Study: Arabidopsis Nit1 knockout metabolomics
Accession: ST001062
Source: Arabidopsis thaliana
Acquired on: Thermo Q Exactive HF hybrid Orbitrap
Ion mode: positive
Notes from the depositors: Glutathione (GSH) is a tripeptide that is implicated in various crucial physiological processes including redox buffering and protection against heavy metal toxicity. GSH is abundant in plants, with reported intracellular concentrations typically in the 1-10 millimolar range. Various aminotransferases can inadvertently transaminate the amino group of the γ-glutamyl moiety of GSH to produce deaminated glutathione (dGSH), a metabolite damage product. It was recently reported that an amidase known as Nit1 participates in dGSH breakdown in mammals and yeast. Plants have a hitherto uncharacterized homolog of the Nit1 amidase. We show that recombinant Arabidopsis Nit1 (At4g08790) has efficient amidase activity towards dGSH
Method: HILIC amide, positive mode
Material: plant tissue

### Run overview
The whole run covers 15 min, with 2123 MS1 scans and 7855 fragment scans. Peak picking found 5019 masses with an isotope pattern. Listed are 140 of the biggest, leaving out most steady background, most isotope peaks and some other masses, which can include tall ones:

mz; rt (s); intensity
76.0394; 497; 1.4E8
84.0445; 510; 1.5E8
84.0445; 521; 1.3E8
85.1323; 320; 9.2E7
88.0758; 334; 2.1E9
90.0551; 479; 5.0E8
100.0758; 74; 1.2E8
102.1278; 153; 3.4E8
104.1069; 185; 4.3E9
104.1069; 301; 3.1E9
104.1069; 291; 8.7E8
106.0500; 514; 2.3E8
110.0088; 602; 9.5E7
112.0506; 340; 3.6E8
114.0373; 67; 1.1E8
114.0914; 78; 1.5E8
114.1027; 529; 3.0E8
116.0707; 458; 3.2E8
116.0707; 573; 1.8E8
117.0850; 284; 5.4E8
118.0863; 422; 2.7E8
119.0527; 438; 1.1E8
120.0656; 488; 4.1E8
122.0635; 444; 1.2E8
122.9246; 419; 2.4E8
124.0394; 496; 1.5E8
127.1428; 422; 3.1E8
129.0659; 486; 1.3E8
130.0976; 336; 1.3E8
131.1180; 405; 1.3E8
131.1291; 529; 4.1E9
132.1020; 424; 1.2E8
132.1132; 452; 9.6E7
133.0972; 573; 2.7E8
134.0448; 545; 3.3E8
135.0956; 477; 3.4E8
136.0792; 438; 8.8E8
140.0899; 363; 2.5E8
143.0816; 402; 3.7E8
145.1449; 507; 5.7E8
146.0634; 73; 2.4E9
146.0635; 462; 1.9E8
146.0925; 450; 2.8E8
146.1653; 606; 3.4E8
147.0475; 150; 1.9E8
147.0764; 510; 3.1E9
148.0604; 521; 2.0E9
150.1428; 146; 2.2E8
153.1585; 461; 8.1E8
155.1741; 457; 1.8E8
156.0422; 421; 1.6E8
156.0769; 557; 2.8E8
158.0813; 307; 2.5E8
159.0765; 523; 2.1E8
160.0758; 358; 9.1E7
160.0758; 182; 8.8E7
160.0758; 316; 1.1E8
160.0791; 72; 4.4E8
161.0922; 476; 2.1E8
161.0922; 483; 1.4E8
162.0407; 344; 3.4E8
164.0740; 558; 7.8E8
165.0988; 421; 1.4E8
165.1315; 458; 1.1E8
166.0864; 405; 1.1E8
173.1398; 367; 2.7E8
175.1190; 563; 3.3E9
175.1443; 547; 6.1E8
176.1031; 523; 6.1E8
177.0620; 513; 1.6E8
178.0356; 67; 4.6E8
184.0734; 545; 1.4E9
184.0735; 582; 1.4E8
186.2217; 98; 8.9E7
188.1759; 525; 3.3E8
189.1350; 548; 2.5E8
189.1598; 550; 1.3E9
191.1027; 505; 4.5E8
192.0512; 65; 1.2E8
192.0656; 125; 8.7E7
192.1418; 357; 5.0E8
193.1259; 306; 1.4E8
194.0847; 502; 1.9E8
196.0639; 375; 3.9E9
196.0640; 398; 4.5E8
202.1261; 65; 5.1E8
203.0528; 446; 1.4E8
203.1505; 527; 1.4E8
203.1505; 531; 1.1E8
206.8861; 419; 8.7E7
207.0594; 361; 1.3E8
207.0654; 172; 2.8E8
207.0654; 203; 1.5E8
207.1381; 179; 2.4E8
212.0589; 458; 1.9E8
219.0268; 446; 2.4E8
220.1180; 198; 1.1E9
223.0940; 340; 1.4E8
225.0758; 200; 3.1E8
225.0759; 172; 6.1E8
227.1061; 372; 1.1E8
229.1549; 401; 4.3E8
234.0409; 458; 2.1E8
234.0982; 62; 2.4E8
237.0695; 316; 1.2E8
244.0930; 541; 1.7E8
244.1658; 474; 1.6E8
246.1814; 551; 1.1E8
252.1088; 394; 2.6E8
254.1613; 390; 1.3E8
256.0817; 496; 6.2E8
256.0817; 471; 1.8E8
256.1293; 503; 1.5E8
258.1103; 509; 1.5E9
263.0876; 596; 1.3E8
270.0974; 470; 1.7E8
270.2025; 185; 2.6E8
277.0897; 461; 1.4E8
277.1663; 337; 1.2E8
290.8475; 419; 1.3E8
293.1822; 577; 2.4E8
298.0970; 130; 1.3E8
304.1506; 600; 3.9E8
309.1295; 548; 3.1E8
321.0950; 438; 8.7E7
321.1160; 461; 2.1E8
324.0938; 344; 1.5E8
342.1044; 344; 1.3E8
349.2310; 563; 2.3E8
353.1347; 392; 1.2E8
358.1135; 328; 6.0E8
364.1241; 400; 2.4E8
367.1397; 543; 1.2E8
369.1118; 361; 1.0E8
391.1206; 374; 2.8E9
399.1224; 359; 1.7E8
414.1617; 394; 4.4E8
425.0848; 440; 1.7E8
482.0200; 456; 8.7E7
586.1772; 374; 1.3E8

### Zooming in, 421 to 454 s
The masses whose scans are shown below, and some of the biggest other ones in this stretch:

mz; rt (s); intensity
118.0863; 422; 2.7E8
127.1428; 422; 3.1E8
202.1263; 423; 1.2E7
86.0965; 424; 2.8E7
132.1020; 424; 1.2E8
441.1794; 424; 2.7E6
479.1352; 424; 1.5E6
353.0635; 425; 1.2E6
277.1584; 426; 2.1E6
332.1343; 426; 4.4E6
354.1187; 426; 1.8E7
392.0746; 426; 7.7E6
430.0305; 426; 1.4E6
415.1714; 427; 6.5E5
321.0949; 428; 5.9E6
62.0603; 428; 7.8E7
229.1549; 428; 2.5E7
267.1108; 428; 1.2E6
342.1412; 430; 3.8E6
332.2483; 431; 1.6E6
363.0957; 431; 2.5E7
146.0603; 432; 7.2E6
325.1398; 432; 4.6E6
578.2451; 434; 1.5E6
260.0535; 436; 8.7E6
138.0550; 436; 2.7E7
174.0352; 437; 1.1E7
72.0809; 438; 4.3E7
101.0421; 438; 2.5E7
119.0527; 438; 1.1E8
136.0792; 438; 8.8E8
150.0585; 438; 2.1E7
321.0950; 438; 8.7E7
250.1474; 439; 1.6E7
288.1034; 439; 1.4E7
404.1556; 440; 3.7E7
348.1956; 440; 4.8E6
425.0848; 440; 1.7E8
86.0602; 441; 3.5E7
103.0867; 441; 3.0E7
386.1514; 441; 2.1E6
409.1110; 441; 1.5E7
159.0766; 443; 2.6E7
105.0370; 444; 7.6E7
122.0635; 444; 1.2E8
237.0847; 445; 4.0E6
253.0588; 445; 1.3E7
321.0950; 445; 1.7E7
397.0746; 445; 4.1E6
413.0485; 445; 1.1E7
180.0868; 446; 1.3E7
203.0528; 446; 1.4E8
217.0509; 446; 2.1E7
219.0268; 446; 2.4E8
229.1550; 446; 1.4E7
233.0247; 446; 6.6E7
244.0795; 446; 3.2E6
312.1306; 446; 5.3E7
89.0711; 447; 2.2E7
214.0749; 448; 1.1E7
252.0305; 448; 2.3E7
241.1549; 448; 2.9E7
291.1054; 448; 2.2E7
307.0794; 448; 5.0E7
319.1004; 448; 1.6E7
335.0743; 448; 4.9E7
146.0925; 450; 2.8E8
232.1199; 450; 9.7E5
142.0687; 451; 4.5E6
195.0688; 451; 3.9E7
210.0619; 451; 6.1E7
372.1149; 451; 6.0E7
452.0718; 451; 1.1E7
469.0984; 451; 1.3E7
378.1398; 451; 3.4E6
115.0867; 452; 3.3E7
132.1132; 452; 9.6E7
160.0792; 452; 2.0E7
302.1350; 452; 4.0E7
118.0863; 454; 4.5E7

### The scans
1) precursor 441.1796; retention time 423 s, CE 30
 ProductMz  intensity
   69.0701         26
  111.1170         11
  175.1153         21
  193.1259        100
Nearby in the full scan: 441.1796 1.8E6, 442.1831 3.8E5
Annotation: Ion formula C17H30NO12+; adduct and structure open. The selected precursor is its M+1 isotope peak.

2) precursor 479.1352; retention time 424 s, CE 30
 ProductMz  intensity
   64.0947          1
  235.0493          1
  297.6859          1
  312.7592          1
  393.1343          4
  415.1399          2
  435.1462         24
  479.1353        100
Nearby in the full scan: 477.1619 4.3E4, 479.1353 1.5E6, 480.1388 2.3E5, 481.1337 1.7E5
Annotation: Ranked ion formulas (unconfirmed): C27H19N4O5+ 0.14. Neutral losses: CO2 to 435.1462, C3H2O3 to 393.1343.

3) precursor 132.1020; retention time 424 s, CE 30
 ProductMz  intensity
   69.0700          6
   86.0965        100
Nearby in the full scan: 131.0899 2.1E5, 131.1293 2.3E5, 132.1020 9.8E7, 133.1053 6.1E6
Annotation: Ion C6H14NO2+, likely [M+H]+ of C6H13NO2; structure open.
Peak assignments: 69.0700: C5H9+ loss of CH5NO2; 86.0965: C5H12N+ loss of CH2O2

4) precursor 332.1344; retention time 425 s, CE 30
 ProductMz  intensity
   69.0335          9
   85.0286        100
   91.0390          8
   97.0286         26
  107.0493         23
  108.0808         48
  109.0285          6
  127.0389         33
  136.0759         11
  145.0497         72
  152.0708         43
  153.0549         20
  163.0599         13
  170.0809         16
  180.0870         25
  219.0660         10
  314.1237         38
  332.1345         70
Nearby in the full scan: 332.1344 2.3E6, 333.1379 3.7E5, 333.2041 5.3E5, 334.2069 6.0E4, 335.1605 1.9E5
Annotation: Ion formula C14H22NO8+; adduct and structure open.
Peak assignments: 69.0335: C4H5O+; 85.0286: C4H5O2+; 91.0390: C3H7O3+; 97.0286: C5H5O2+; 107.0493: C7H7O+; 108.0808: C7H10N+; 109.0285: C6H5O2+; 127.0389: C6H7O3+; 136.0759: C8H10NO+; 145.0497: C6H9O4+; 152.0708: C8H10NO2+; 153.0549: C8H9O3+; 163.0599: C6H11O5+; 170.0809: C8H12NO3+; 180.0870: C6H14NO5+; 219.0660: C12H11O4+; 314.1237: C14H20NO7+ loss of H2O; 332.1345: precursor

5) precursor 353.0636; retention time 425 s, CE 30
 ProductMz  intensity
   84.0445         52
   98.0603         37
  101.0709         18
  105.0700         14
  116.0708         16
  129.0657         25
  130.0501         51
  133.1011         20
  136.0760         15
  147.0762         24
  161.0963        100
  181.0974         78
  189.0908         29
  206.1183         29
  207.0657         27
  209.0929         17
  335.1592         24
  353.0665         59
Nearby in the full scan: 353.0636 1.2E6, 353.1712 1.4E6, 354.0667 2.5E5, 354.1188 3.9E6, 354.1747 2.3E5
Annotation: Fragments with one fitting formula: 147.0762 C5H11N2O3+, 136.0760 C8H10NO+, 133.1011 C10H13+, 130.0501 C5H8NO3+, 129.0657 C5H9N2O2+, 116.0708 C5H10NO2+, 105.0700 C8H9+, 101.0709 C4H9N2O+, 98.0603 C5H8NO+, 84.0445 C4H6NO+. Often a marker: 84.0445 (glutamate or glutamine fragment); isomers are possible. The spectrum may be mixed.

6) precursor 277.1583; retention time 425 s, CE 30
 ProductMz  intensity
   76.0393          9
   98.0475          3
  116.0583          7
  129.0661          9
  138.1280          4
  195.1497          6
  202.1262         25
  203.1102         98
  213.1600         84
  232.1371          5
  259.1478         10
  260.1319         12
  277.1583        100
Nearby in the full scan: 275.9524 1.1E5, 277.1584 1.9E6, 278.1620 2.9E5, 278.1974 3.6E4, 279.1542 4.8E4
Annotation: Ion C12H25N2O3S+, likely [M+H]+ of C12H24N2O3S; structure open.
Peak assignments: 76.0393: C2H6NO2+; 129.0661: C5H9N2O2+; 138.1280: C9H16N+; 195.1497: C11H19N2O+; 202.1262: C10H20NOS+ loss of C2H5NO2; 203.1102: C10H19O2S+ loss of C2H6N2O; 213.1600: C11H21N2O2+ loss of CH4OS; 232.1371: C11H22NO2S+ loss of CH3NO; 259.1478: C12H23N2O2S+ loss of H2O; 260.1319: C12H22NO3S+ loss of NH3; 277.1583: precursor

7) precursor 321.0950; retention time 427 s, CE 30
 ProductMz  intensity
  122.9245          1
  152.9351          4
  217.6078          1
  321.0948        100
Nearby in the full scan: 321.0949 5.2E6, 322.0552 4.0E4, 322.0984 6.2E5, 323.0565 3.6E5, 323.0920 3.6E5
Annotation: Ion formula C11H22KO8+; adduct and structure open. This ion alone may not settle the call.

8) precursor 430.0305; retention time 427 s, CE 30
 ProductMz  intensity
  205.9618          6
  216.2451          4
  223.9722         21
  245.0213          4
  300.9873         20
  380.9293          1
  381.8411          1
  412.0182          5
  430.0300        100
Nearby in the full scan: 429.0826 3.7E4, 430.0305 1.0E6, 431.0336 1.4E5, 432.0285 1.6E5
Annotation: Reads as inorganic or metal-containing ion.

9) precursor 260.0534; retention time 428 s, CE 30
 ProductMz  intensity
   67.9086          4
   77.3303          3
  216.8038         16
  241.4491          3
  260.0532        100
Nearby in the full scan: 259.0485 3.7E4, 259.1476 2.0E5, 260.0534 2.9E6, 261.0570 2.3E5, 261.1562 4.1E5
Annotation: Ion formula C11H11NNaO5+; adduct and structure open. This ion alone may not settle the call.

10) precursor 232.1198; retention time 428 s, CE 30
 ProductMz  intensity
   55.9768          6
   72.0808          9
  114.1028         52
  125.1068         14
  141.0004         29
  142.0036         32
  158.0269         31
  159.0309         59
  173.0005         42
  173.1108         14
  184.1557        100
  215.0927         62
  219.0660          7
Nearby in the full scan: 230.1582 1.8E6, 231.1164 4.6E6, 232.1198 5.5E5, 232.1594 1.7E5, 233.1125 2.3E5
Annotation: Neutral losses: NH3 to 215.0927. Fragments with one fitting formula: 114.1028 C5H12N3+, 72.0808 C4H10N+.

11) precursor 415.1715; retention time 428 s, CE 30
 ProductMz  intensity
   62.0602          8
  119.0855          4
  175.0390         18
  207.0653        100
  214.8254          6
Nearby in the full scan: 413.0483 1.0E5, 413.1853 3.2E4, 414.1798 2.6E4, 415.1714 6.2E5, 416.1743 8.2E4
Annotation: Ranked ion formulas (unconfirmed): C18H27N2O9+ 0.87. Under C18H27N2O9+: assigned ions: 207.0653 C11H11O4+, 175.0390 C10H7O3+, 119.0855 C9H11+, 62.0602 C2H8NO+.

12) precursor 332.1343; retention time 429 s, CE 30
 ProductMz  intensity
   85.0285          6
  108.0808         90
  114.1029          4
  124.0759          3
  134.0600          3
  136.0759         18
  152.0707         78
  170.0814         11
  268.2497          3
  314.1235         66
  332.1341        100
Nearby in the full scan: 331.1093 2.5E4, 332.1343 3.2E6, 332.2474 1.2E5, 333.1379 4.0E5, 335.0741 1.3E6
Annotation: [M+H]+ of C14H21NO8; a weak lead is Pyridoxine + O-Hex, Cc1ncc(COC2OC(CO)C(O)C(O)C2O)c(CO)c1O or something close to it. Likely class: Pyridines and derivatives.
Peak assignments: 85.0285: C4H5O2+; 108.0808: C7H10N+; 136.0759: C8H10NO+; 152.0707: C8H10NO2+; 170.0814: C8H12NO3+; 314.1235: C14H20NO7+ loss of H2O; 332.1341: precursor
Possible structures for C14H21NO8 [M+H]+ (probability): Pyridoxine + O-Hex, Cc1ncc(COC2OC(CO)C(O)C(O)C2O)c(CO)c1O, p=24%; Cc1ncc(COCC2OC(O)C(O)C(O)C2O)c(CO)c1O, p=6%; Cc1ncc(COC2(CO)OC(CO)C(O)C2O)c(CO)c1O, p=4%; other, p=66%

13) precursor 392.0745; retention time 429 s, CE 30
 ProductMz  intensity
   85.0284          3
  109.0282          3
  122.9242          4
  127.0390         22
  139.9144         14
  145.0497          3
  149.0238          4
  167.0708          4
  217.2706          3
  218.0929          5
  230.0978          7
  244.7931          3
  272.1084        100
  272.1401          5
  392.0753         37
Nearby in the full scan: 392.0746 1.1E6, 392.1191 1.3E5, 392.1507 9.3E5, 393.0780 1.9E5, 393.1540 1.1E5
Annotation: Reads as inorganic or metal-containing ion. A better scan would help confirm this. The spectrum may be mixed.

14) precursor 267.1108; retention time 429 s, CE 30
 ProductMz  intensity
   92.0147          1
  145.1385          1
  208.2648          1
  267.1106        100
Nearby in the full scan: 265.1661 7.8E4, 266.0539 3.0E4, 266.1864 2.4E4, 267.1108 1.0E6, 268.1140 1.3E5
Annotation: Ion formula C11H20KN2O3+; adduct and structure open. This ion alone may not settle the call.

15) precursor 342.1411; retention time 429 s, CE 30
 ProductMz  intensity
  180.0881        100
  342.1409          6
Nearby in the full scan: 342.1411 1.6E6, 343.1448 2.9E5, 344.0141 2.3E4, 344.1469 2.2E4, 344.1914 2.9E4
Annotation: Ion formula probably C13H20N5O6+. A better scan would help confirm this.
Peak assignments: 180.0881: C7H10N5O+; 342.1409: precursor

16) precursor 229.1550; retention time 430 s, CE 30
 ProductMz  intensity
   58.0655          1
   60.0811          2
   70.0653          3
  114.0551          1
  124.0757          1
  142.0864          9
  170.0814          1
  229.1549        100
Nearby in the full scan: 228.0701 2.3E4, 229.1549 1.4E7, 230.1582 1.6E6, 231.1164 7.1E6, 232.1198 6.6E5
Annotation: Likely Tmap, CC(C(=O)N1CCCC1C(=O)[O-])[N+](C)(C)C (C11H21N2O3, [M]+).
Peak assignments: 58.0655: C3H8N+; 60.0811: C3H10N+ protonated trimethylamine; 70.0653: C4H8N+ pyrrolinium (proline/pyrrolidine immonium); 114.0551: C5H8NO2+; 124.0757: C7H10NO+; 142.0864: C7H12NO2+ loss of C4H9NO; 170.0814: C8H12NO3+ loss of C3H9N; 229.1549: precursor
Possible structures for C11H20N2O3 [M]+ (probability): Tmap, CC(C(=O)N1CCCC1C(=O)[O-])[N+](C)(C)C, p=71%; other, p=29%

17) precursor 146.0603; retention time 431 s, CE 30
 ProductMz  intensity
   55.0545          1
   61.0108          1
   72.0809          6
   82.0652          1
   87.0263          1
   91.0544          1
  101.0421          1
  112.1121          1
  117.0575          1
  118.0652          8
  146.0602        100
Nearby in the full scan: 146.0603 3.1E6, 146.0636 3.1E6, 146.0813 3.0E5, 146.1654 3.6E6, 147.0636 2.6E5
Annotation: Ion formula C9H8NO+; adduct and structure open. A better scan would help confirm this. The spectrum may be mixed.

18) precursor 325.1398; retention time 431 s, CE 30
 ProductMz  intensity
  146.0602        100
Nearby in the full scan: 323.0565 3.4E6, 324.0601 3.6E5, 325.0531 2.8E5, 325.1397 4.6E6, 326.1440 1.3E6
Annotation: Ion formula probably C15H21N2O6+.
Peak assignments: 146.0602: C9H8NO+

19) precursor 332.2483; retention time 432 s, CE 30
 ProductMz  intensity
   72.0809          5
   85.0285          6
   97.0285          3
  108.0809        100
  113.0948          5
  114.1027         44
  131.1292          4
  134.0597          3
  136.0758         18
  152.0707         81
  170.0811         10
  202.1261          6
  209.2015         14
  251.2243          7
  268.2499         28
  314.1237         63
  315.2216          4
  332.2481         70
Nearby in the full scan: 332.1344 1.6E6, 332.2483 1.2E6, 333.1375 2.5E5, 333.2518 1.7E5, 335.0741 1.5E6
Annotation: Fragments with one fitting formula: 114.1027 C5H12N3+, 108.0809 C7H10N+, 85.0285 C4H5O2+. The spectrum may be mixed.

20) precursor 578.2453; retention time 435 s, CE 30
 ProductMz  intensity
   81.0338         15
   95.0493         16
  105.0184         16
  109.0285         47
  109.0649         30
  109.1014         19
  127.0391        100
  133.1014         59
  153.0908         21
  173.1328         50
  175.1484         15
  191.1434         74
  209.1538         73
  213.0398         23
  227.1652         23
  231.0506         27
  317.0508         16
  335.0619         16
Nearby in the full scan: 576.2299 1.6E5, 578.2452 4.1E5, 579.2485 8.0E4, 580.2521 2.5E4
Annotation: Ion C25H40NO14+, likely [M+NH4]+ of C25H36O14; structure open.
Peak assignments: 81.0338: C5H5O+; 95.0493: C6H7O+; 105.0184: C3H5O4+; 109.0285: C6H5O2+; 109.0649: C7H9O+; 109.1014: C8H13+; 127.0391: C6H7O3+; 133.1014: C10H13+; 153.0908: C9H13O2+; 173.1328: C13H17+; 175.1484: C13H19+; 191.1434: C13H19O+; 209.1538: C13H21O2+; 213.0398: C9H9O6+; 227.1652: C13H23O3+; 231.0506: C9H11O7+; 317.0508: C12H13O10+; 335.0619: C12H15O11+
Possible structures for C25H36O14 [M+NH4]+ (probability): CC(CCC1C(CO)=CC(=O)CC1(C)C)OC1OC(COC(=O)CC(=O)O)C(O)C(OC(=O)CC(=O)O)C1O (in silico), p=11%; other, p=89%

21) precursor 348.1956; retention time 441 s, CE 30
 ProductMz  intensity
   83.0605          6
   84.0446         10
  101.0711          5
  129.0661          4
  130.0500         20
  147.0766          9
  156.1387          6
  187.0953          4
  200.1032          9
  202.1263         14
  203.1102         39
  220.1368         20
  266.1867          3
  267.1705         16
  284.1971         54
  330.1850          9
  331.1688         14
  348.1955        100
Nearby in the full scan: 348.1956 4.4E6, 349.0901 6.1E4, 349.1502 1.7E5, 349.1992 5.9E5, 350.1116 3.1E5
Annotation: Ion C15H30N3O4S+, likely [M+H]+ of C15H29N3O4S; structure open.
Peak assignments: 83.0605: C4H7N2+; 84.0446: C4H6NO+; 101.0711: C4H9N2O+; 129.0661: C5H9N2O2+; 130.0500: C5H8NO3+; 147.0766: C5H11N2O3+; 156.1387: C9H18NO+; 200.1032: C8H14N3O3+; 202.1263: C10H20NOS+; 203.1102: C10H19O2S+; 220.1368: C10H22NO2S+; 266.1867: C14H24N3O2+; 267.1705: C14H23N2O3+; 284.1971: C14H26N3O3+ loss of CH4OS; 330.1850: C15H28N3O3S+ loss of H2O; 331.1688: C15H27N2O4S+ loss of NH3; 348.1955: precursor

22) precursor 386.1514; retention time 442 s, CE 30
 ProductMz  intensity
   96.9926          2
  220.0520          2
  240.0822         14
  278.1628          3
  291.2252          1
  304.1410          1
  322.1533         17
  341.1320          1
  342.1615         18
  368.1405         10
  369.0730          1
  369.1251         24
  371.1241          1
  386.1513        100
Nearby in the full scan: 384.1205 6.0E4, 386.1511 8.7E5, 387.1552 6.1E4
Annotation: Appears at about the same time as scan 21, and the two masses fit one molecule, C15H29N3O4S, as [M+H]+ there and [M+K]+ here. So this ion is probably C15H29KN3O4S+.
Peak assignments: 96.9926: C4HO3+; 240.0822: C10H19KNOS+; 278.1628: C13H25KN3O+; 322.1533: C14H25KN3O3+ loss of CH4OS; 342.1615: C14H29KN3O2S+ loss of CO2; 368.1405: C15H27KN3O3S+ loss of H2O; 369.1251: C15H26KN2O4S+ loss of NH3; 386.1513: precursor

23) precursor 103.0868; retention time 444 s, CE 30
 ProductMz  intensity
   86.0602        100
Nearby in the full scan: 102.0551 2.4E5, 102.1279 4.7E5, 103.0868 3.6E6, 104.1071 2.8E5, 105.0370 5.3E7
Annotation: Likely Gabamide, NCCCC(N)=O (C4H10N2O, [M+H]+). Likely class: Carboxylic acids and derivatives.
Peak assignments: 86.0602: C4H8NO+ loss of NH3
Possible structures for C4H10N2O [M+H]+ (probability): Gabamide, NCCCC(N)=O, p=79%; other, p=21%

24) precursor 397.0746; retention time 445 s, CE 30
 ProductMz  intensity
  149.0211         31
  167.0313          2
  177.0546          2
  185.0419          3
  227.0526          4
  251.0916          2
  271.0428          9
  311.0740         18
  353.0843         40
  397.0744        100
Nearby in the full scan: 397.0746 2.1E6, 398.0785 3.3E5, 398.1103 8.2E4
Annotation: Ion C15H18NaO11+, likely [M+Na]+ of C15H18O11; structure open.
Peak assignments: 149.0211: C6H6NaO3+; 167.0313: C6H8NaO4+; 177.0546: C10H9O3+; 185.0419: C6H10NaO5+; 227.0526: C8H12NaO6+; 271.0428: C9H12NaO8+; 311.0740: C12H16NaO8+ loss of C3H2O3; 353.0843: C14H18NaO9+ loss of CO2; 397.0744: precursor
Possible structures for C15H18O11 [M+Na]+ (probability): Cc1occc(=O)c1OC1OC(COC(=O)CC(=O)O)C(O)C(O)C1O (in silico), p=17%; Cc1cc(OC2OC(COC(=O)CC(=O)O)C(O)C(O)C2O)cc(=O)o1 (in silico), p=3%; other, p=80%

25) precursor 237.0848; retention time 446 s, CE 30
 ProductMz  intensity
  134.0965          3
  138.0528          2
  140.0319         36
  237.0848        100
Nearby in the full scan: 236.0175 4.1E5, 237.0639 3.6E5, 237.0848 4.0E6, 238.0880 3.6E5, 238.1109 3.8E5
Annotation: Ion C9H14N2NaO4+, likely [M+Na]+ of C9H14N2O4; structure open. Likely class: Carboxylic acids and derivatives.
Peak assignments: 138.0528: C5H9NNaO2+ loss of C4H5NO2; 140.0319: C4H7NNaO3+ loss of C5H7NO; 237.0848: precursor
Possible structures for C9H14N2O4 [M+Na]+ (probability): 1-(2-acetamidoacetyl)pyrrolidine-2-carboxylic acid, CC(=O)NCC(=O)N1CCCC1C(=O)O, p=46%; CC(NC=O)C(=O)N1CCCC1C(=O)O (in silico), p=3%; other, p=51%

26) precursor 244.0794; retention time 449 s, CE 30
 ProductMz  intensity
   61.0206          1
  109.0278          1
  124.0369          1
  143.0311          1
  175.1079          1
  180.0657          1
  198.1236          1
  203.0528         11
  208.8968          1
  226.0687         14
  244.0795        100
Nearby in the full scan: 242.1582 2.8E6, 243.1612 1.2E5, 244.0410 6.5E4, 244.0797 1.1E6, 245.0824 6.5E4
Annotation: Ion C8H15NNaO6+, likely [M+Na]+ of C8H15NO6; structure open. Likely class: Organooxygen compounds.
Peak assignments: 109.0278: C6H5O2+; 124.0369: C4H7NNaO2+; 143.0311: C4H8NaO4+; 203.0528: C6H12NaO6+ loss of C2H3N; 226.0687: C8H13NNaO5+ loss of H2O; 244.0795: precursor
Possible structures for C8H15NO6 [M+Na]+ (probability): N#CCC(O)C(O)C(O)C(O)C(O)CO (in silico), p=15%; N-Acetyl-D-Mannosamine, CC(=O)NC(C=O)C(O)C(O)C(O)CO, p=13%; N-acetylglucosamine, CC(=O)NC1C(O)OC(CO)C(O)C1O, p=6%; other, p=66%

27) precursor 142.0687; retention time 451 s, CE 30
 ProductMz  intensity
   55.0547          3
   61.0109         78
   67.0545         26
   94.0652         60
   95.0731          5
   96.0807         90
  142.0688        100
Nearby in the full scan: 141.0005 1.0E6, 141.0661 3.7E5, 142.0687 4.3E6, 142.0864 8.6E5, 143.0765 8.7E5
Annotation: Ion formula C7H12NS+; adduct and structure open.
Peak assignments: 61.0109: C2H5S+ loss of C5H7N; 67.0545: C5H7+ loss of C2H5NS; 94.0652: C6H8N+ loss of CH4S; 96.0807: C6H10N+ loss of CH2S; 142.0688: precursor

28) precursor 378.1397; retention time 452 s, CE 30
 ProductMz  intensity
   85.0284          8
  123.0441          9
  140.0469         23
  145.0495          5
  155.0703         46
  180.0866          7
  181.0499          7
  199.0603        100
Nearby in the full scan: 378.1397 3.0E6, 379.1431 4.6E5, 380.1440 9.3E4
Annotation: Glucosyringic acid, COc1cc(C(=O)O)cc(OC)c1OC1OC(CO)C(O)C(O)C1O or a close isomer (C15H20O10, [M+NH4]+).
Peak assignments: 85.0284: C4H5O2+; 123.0441: C7H7O2+; 140.0469: C7H8O3+•; 145.0495: C6H9O4+; 155.0703: C8H11O3+; 180.0866: C6H14NO5+; 181.0499: C9H9O4+; 199.0603: C9H11O5+
Possible structures for C15H20O10 [M+NH4]+ (probability): Glucosyringic acid, COc1cc(C(=O)O)cc(OC)c1OC1OC(CO)C(O)C(O)C1O, p=40%; Benzoic acid + 1O, 2MeO, O-Hex, COc1cc(C(=O)OC2OC(CO)C(O)C(O)C2O)cc(OC)c1O, p=12%; other, p=48%

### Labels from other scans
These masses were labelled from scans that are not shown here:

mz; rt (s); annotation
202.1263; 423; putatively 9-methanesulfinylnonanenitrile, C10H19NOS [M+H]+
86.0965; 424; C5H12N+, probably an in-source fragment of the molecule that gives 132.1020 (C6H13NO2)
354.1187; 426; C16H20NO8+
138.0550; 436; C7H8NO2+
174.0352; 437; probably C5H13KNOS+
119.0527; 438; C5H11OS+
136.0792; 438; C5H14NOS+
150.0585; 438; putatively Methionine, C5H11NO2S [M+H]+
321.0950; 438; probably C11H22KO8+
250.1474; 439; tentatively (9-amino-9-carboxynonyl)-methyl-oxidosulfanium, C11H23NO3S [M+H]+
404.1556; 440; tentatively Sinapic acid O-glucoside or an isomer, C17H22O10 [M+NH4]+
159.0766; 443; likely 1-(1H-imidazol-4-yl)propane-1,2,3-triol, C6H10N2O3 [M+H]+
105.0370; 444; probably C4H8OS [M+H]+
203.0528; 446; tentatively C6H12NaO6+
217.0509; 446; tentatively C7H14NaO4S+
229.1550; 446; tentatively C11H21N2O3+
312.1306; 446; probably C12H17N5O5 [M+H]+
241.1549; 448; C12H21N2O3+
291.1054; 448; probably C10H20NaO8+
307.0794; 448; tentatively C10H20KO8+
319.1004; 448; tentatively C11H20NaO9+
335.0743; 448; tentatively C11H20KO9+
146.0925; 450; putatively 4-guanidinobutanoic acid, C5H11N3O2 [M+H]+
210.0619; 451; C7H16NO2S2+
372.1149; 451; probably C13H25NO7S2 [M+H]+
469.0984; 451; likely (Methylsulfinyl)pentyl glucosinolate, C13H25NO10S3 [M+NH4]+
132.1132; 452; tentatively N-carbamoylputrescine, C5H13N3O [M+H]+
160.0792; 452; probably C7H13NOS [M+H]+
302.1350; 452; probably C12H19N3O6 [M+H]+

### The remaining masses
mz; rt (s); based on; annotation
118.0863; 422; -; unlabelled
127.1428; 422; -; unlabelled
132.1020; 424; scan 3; probably C6H13NO2 [M+H]+
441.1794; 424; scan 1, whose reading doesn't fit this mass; unlabelled
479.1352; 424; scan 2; unlabelled
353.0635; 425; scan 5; unlabelled
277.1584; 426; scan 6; probably C12H24N2O3S [M+H]+
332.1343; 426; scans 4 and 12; tentatively Pyridoxine + O-Hex or an isomer, C14H21NO8 [M+H]+
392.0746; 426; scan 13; probably an inorganic or metal-containing ion
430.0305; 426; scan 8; probably an inorganic or metal-containing ion
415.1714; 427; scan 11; unlabelled
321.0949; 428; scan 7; probably C11H22KO8+
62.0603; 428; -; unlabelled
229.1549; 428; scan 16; likely Tmap, C11H21N2O3 [M]+
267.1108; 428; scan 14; probably C11H20KN2O3+
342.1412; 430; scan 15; tentatively C13H20N5O6+
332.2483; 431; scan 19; unlabelled
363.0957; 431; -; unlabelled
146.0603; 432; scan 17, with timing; C9H8NO+, probably an in-source fragment of the molecule that gives 325.1398 (tentatively C15H21N2O6+)
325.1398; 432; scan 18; tentatively C15H21N2O6+
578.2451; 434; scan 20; probably C25H36O14 [M+NH4]+
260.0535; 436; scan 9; probably C11H11NNaO5+
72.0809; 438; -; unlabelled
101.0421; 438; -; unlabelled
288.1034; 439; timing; probably [M+K]+ of the molecule that gives 250.1474 (C11H23NO3S)
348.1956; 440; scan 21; probably C15H29N3O4S [M+H]+
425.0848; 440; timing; probably [M+K]+ of the molecule that gives 404.1556 (tentatively Sinapic acid O-glucoside or an isomer)
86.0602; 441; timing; probably [M+H-NH3]+ of the molecule that gives 103.0867 (likely Gabamide)
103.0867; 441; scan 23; likely Gabamide, C4H10N2O [M+H]+
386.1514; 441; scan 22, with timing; probably [M+K]+ of the molecule that gives 348.1956 (C15H29N3O4S)
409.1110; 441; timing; probably [M+Na]+ of the molecule that gives 404.1556 (tentatively Sinapic acid O-glucoside or an isomer)
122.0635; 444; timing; probably [M+NH4]+ of the molecule that gives 105.0370 (C4H8OS)
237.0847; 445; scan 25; probably C9H14N2O4 [M+Na]+
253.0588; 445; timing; probably [M+K]+ of the molecule that gives 237.0847 (C9H14N2O4)
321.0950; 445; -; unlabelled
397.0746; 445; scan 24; probably C15H18O11 [M+Na]+
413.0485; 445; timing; probably [M+K]+ of the molecule that gives 397.0746 (C15H18O11)
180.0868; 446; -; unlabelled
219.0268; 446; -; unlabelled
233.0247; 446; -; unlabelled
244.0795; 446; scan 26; probably C8H15NO6 [M+Na]+
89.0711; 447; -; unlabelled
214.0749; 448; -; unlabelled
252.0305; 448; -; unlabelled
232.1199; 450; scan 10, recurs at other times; unlabelled (perhaps background, or a peak's tail)
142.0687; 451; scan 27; C7H12NS+
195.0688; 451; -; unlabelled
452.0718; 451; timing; probably [M+H]+ of the molecule that gives 469.0984 (likely (Methylsulfinyl)pentyl glucosinolate)
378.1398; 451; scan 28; Glucosyringic acid or an isomer, C15H20O10 [M+NH4]+
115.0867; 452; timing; probably [M+H-NH3]+ of the molecule that gives 132.1132 (tentatively N-carbamoylputrescine)
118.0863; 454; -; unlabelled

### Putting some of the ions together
- At 424 s, 2 masses probably come from one molecule, C6H13NO2: 132.1020 [M+H]+ and 86.0965 fragment.
- At 439 s, 2 masses probably come from one molecule, tentatively (9-amino-9-carboxynonyl)-methyl-oxidosulfanium (C11H23NO3S): 250.1474 [M+H]+ and 288.1034 [M+K]+.
- At 440 s, 3 masses probably come from one molecule, tentatively Sinapic acid O-glucoside or an isomer (C17H22O10): 404.1556 [M+NH4]+, 409.1110 [M+Na]+ and 425.0848 [M+K]+.
- At 440 s, 2 masses probably come from one molecule, C15H29N3O4S: 348.1956 [M+H]+ and 386.1514 [M+K]+.
- At 441 s, 2 masses probably come from one molecule, likely Gabamide (C4H10N2O): 103.0867 [M+H]+ and 86.0602 [M+H-NH3]+.
- At 444 s, 2 masses probably come from one molecule, C4H8OS: 105.0370 [M+H]+ and 122.0635 [M+NH4]+.
- At 445 s, 2 masses probably come from one molecule, C15H18O11: 397.0746 [M+Na]+ and 413.0485 [M+K]+.
- At 445 s, 2 masses probably come from one molecule, C9H14N2O4: 237.0847 [M+Na]+ and 253.0588 [M+K]+.
- At 451 s, 2 masses probably come from one molecule, likely (Methylsulfinyl)pentyl glucosinolate (C13H25NO10S3): 469.0984 [M+NH4]+ and 452.0718 [M+H]+.
- At 452 s, 2 masses probably come from one molecule, tentatively N-carbamoylputrescine (C5H13N3O): 132.1132 [M+H]+ and 115.0867 [M+H-NH3]+.